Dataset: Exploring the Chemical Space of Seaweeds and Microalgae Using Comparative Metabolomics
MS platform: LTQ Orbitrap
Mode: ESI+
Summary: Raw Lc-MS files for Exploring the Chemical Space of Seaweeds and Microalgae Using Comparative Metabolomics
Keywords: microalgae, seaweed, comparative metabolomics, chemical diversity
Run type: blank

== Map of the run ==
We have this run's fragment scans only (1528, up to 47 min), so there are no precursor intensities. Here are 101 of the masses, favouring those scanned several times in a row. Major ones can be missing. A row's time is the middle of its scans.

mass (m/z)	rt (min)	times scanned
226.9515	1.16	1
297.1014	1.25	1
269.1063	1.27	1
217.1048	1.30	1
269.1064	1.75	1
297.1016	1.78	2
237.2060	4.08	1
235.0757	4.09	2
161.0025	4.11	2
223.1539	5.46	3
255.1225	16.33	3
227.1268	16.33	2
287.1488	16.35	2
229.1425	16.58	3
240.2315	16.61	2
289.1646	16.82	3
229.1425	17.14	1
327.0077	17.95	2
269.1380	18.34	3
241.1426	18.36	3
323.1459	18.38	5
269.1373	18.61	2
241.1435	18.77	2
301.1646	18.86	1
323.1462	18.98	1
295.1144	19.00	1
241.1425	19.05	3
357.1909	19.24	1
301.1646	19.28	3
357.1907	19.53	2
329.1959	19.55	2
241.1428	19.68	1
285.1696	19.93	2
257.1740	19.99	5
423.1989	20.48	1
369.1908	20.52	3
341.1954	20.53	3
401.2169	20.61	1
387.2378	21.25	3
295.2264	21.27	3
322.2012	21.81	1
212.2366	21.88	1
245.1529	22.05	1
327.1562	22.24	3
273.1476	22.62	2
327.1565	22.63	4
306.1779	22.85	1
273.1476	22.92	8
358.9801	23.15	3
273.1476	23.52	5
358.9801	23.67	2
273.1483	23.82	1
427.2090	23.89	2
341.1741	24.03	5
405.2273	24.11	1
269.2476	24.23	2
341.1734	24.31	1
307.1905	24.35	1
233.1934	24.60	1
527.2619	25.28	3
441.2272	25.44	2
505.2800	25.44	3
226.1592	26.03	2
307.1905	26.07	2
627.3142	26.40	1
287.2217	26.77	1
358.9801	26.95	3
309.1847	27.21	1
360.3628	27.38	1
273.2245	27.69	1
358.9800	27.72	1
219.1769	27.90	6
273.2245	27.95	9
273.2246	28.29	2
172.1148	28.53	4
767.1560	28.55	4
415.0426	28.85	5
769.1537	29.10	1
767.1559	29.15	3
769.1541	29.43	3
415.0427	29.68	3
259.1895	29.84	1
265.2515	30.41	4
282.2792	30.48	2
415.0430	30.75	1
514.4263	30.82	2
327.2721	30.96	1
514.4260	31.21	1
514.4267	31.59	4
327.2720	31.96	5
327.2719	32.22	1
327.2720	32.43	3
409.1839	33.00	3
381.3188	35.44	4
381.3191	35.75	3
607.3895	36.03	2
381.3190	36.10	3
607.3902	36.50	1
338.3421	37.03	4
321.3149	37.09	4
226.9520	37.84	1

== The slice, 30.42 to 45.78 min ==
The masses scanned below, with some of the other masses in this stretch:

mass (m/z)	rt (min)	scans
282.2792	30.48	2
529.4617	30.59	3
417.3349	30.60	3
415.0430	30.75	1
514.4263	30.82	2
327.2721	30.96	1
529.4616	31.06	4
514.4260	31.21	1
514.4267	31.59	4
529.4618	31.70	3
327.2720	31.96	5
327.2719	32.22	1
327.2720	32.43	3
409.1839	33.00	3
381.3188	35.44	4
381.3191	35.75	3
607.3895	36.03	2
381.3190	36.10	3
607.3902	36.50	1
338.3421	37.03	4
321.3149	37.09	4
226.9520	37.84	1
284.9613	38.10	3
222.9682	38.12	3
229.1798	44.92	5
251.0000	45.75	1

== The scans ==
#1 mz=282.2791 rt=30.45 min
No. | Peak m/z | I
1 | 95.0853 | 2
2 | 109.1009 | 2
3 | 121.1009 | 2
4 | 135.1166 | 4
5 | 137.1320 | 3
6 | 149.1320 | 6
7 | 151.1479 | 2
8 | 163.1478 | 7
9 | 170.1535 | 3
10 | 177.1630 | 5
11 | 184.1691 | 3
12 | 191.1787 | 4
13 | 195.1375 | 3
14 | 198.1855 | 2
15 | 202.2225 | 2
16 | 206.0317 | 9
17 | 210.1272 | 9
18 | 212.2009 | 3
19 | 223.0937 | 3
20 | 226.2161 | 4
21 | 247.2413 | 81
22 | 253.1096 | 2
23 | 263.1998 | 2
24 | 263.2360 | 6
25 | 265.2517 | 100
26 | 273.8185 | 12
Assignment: Composition C18H36NO+; not identified further.
Fragment ions:
- 265.2517 = C18H33O+ loss of NH3
- 247.2413 = C18H31+ loss of H2O + NH3
- 149.1320 = C11H17+
- 135.1166 = C10H15+

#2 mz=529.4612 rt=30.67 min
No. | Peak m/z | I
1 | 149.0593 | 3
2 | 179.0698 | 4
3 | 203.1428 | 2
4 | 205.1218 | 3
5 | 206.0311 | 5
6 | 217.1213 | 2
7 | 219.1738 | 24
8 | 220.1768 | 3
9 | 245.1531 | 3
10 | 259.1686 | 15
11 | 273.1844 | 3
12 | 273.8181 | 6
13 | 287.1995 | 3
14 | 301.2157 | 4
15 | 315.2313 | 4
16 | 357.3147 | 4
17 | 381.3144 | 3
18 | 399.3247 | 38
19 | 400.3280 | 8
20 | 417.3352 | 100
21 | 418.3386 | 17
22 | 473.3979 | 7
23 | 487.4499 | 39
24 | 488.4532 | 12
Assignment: Precursor loses C2H2O to 487.4499. Tentative formulas, best first: C35H61O3+ 0.83. The first would be C35H60O3 as [M+H]+. If C35H61O3+: assigned ions: 487.4499 C33H59O2+, 473.3979 C31H53O3+, 417.3352 C27H45O3+, 399.3247 C27H43O2+, 301.2157 C20H29O2+, 259.1686 C17H23O2+, 219.1738 C15H23O+, 179.0698 C10H11O3+.

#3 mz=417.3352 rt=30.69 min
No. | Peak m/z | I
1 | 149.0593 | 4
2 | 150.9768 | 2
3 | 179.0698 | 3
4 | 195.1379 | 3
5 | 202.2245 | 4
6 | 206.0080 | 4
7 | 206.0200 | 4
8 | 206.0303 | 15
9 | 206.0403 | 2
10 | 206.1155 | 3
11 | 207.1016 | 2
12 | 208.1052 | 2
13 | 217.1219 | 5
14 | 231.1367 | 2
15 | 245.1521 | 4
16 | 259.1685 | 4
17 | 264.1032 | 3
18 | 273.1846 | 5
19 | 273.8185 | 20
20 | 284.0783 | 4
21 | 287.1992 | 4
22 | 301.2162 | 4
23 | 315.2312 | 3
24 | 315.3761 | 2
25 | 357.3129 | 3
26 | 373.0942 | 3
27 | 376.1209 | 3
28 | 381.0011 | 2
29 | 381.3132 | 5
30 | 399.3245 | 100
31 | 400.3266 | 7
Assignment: Precursor loses H2O to 399.3245. Tentative formulas, best first: C27H45O3+ 0.48.

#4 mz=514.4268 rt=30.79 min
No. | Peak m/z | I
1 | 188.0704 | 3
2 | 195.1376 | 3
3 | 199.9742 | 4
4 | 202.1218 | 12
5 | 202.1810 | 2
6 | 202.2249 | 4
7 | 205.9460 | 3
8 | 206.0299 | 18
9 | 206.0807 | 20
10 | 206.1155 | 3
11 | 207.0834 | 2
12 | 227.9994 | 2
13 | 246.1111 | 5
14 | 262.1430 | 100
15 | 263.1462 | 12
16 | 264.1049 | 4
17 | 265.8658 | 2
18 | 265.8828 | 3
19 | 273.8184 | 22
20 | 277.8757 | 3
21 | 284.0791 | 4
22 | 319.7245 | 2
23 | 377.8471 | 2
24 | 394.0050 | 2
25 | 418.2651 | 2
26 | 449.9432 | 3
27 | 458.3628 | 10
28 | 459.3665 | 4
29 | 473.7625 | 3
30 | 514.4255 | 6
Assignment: Tentative formulas, best first: C33H56NO3+ 0.27.

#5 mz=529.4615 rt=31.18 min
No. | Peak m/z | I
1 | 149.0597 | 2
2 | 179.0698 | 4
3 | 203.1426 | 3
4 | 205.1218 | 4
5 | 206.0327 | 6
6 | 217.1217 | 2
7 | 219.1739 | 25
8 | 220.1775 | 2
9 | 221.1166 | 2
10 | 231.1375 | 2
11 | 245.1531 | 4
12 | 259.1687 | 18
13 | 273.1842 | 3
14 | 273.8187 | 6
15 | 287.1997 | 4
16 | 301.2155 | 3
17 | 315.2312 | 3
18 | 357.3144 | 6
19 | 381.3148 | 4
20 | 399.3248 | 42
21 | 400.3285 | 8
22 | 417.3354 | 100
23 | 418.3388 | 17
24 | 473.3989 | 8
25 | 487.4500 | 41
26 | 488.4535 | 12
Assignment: Precursor loses C2H2O to 487.4500. Tentative formulas, best first: C35H61O3+ 0.78. The first would be C35H60O3 as [M+H]+. If C35H61O3+: peaks explained: 487.4500 C33H59O2+, 473.3989 C31H53O3+, 417.3354 C27H45O3+, 399.3248 C27H43O2+, 357.3144 C25H41O+, 259.1687 C17H23O2+, 245.1531 C16H21O2+, 219.1739 C15H23O+.

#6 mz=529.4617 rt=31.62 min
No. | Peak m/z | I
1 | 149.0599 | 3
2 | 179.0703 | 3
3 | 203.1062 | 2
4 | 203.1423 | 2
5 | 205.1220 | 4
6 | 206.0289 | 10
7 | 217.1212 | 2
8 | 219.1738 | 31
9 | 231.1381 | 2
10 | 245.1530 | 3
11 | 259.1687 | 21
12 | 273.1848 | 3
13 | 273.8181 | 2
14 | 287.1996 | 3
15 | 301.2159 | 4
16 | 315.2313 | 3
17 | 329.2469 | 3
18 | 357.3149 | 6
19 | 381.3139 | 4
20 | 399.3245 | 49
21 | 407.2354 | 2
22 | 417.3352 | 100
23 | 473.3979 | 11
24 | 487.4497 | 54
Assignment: Precursor loses C2H2O to 487.4497, C4H8 to 473.3979. Tentative formulas, best first: C35H61O3+ 0.71. The first would be C35H60O3 as [M+H]+. If C35H61O3+: peaks explained: 487.4497 C33H59O2+, 473.3979 C31H53O3+, 417.3352 C27H45O3+, 357.3149 C25H41O+, 259.1687 C17H23O2+, 219.1738 C15H23O+.

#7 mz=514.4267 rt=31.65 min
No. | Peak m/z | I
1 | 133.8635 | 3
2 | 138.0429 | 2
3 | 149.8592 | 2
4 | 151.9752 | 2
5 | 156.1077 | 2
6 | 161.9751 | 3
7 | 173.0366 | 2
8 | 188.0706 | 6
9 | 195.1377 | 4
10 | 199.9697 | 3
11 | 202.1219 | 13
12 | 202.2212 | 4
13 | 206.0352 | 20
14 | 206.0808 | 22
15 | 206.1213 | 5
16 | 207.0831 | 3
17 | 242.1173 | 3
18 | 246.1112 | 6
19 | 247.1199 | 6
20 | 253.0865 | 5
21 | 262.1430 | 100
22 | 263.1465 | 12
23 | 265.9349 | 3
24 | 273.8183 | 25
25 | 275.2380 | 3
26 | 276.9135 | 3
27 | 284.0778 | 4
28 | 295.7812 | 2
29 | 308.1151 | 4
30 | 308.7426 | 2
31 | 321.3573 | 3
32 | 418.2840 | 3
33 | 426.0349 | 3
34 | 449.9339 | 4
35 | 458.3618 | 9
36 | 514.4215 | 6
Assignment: Tentative formulas, best first: C33H56NO3+ 0.29.

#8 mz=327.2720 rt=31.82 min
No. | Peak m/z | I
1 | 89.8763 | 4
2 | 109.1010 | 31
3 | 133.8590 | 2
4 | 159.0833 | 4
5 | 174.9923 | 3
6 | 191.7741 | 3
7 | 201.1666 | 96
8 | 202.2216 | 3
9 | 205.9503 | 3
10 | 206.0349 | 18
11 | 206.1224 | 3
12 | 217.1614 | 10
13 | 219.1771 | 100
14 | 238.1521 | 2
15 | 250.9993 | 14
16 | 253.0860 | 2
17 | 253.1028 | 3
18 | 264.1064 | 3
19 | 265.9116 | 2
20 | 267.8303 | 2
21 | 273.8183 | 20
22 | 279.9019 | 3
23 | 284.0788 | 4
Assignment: By mass alone: 109.1010 C8H13+. Tentative formulas, best first: C20H39OS+ 0.09.

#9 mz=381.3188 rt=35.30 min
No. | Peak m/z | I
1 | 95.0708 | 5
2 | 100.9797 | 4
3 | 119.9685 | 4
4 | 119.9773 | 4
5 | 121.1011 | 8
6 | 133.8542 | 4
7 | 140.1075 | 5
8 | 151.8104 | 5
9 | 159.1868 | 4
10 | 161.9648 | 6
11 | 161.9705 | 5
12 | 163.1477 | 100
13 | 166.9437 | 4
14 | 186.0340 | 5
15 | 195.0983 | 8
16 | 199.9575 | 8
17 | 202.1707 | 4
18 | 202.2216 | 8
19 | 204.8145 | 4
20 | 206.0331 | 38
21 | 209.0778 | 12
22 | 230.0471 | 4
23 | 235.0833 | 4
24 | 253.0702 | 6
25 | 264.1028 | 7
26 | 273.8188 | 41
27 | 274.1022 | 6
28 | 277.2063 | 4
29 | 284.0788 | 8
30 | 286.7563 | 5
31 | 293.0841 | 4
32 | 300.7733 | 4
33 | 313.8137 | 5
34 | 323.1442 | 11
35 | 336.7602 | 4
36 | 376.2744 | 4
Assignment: By mass alone: 163.1477 C12H19+, 121.1011 C9H13+.

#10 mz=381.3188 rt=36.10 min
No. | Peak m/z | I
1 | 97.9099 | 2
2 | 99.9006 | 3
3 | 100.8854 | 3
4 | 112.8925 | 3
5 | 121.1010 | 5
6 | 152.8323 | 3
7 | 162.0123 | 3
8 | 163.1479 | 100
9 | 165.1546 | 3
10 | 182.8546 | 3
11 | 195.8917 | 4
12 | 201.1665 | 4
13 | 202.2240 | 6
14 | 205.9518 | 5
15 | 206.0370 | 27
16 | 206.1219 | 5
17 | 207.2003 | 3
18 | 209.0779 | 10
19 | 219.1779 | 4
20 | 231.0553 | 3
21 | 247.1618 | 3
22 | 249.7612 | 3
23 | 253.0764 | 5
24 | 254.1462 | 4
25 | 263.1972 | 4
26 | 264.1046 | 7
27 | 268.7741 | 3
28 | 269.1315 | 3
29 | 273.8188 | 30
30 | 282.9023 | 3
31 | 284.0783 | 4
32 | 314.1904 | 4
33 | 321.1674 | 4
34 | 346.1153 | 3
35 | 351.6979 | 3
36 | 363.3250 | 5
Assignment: By mass alone: 163.1479 C12H19+, 121.1010 C9H13+.

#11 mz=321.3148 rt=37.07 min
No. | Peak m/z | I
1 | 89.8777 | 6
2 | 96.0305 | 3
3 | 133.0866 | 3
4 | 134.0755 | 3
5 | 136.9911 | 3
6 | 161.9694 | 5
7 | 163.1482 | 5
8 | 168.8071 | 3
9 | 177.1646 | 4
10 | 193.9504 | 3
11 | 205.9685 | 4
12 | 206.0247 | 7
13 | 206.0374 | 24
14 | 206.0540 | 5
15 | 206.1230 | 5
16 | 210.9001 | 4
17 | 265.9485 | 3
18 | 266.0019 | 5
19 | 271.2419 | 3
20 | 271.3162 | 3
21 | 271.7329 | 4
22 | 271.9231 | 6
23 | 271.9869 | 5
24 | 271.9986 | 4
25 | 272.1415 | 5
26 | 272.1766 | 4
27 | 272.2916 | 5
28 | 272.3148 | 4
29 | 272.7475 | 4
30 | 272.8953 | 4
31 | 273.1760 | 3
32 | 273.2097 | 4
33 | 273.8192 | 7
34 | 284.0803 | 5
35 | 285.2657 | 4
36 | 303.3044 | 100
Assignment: Ion formula probably C22H41O+. This ion alone may not settle the call.
Fragment ions:
- 303.3044 = C22H39+ loss of H2O
- 163.1482 = C12H19+

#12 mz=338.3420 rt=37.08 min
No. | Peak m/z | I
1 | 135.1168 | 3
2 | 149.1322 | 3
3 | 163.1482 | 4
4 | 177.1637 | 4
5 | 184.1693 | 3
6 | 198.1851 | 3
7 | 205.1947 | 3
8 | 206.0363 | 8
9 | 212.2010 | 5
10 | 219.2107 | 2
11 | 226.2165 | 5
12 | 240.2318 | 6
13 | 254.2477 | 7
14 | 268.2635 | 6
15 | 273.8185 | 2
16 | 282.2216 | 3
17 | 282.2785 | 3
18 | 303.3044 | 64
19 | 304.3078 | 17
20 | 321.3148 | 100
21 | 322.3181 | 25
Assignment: Composition C22H44NO+; not identified further.
Fragment ions:
- 321.3148 = C22H41O+ loss of NH3
- 303.3044 = C22H39+ loss of H2O + NH3
- 268.2635 = C17H34NO+ loss of C5H10
- 254.2477 = C16H32NO+ loss of C6H12
- 240.2318 = C15H30NO+ loss of C7H14
- 226.2165 = C14H28NO+
- 212.2010 = C13H26NO+

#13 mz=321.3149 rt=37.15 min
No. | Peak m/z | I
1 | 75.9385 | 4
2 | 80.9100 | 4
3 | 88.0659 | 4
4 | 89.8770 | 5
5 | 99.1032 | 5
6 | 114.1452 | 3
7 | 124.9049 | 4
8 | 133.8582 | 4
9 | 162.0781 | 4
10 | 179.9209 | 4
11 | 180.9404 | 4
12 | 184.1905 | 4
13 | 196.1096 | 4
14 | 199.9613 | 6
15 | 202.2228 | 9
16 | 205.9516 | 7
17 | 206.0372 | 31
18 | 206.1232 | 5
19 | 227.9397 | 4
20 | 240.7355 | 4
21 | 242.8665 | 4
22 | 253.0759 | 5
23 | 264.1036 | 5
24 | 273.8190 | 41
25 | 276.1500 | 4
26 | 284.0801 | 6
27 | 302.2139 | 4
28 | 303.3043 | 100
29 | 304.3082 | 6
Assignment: Composition C22H41O+; not identified further. This ion alone may not settle the call.
Fragment ions:
- 303.3043 = C22H39+ loss of H2O

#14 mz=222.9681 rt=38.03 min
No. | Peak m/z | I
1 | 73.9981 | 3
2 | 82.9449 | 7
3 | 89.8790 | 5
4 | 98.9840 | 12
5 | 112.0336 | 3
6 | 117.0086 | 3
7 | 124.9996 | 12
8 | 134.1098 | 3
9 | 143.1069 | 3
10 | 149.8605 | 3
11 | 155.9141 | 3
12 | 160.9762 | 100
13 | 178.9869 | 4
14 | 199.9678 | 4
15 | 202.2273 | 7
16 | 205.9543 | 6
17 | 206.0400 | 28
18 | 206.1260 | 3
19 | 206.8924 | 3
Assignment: Composition C4H10Cl2O4P+; not identified further. May be an in-source fragment.

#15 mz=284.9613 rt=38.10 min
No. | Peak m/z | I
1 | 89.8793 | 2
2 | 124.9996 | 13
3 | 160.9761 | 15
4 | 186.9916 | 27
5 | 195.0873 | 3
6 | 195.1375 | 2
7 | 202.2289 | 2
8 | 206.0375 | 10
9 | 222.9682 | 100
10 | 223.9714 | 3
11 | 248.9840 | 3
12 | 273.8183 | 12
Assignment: [M+H]+, C6H12Cl3O4P, O=P(OCCCl)(OCCCl)OCCCl, Tris(2-chloroethyl) phosphate [level 2].
Fragment ions:
- 248.9840 = C6H12Cl2O4P+ loss of HCl

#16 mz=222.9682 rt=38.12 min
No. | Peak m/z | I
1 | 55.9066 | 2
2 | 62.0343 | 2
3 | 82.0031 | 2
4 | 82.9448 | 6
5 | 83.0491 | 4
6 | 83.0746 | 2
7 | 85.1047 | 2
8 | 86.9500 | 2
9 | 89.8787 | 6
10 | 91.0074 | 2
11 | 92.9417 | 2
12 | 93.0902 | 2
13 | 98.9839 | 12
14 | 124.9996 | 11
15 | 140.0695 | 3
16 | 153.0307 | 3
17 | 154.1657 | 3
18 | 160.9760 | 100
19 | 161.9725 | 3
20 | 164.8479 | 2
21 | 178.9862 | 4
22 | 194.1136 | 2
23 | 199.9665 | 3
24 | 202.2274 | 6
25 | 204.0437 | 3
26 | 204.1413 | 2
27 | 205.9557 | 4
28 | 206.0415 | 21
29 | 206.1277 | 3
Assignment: Composition C4H10Cl2O4P+; not identified further. May be an in-source fragment.

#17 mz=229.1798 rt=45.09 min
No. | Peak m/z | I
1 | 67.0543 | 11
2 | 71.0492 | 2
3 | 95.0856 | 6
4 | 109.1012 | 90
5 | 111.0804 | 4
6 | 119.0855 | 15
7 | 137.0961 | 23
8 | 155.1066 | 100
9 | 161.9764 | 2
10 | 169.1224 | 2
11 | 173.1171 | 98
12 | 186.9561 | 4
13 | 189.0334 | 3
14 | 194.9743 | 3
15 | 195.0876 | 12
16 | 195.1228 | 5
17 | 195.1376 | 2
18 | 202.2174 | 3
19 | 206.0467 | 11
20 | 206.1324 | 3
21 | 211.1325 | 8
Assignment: Likely formula C13H24O3 ([M+H]+, ion C13H25O3+).
Fragment ions:
- 173.1171 = C9H17O3+ loss of C4H8
- 155.1066 = C9H15O2+ loss of C4H10O
- 119.0855 = C9H11+
- 109.1012 = C8H13+
- 95.0856 = C7H11+
- 67.0543 = C5H7+

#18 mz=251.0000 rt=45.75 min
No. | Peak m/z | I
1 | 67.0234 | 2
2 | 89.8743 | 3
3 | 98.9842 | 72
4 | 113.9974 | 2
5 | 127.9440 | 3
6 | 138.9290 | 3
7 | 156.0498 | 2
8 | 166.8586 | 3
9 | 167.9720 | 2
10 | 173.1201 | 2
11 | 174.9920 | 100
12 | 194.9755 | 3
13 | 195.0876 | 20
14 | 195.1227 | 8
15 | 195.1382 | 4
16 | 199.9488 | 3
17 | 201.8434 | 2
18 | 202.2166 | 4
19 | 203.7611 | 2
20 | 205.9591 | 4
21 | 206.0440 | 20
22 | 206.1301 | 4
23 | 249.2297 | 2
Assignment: Ion formula probably C6H14Cl2O4P+.
Possible structures for C6H13Cl2O4P [M+H]+ (probability):
- Bis-(1-chloro-2-propyl) phosphate, CC(CCl)OP(=O)(O)OC(C)CCl: 32%
- something else: 68%

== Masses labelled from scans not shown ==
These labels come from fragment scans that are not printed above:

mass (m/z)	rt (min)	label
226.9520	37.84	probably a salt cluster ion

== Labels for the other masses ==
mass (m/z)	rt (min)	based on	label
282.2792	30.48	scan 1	C18H36NO+
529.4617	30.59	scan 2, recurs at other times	unassigned (perhaps background, or a peak's tail)
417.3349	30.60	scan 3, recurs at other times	unassigned (perhaps background, or a peak's tail)
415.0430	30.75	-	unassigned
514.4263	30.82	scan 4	unassigned
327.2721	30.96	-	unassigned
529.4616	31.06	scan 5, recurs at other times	unassigned (perhaps background, or a peak's tail)
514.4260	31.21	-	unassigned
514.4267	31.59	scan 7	unassigned
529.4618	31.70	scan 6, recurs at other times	unassigned (perhaps background, or a peak's tail)
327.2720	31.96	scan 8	unassigned
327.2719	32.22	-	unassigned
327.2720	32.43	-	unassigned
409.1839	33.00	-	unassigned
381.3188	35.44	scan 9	unassigned
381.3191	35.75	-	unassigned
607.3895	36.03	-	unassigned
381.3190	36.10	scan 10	unassigned
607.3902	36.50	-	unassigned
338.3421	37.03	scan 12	C22H44NO+
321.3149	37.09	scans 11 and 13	tentatively C22H41O+
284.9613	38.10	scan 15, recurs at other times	putatively Tris(2-chloroethyl) phosphate, C6H12Cl3O4P [M+H]+, usually a lab contaminant (perhaps background, or a peak's tail)
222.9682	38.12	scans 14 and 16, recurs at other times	probably C4H10Cl2O4P+ (perhaps background, or a peak's tail)
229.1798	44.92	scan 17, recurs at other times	probably C13H24O3 [M+H]+ (perhaps background, or a peak's tail)
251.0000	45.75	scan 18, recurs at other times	tentatively C6H14Cl2O4P+ (perhaps background, or a peak's tail)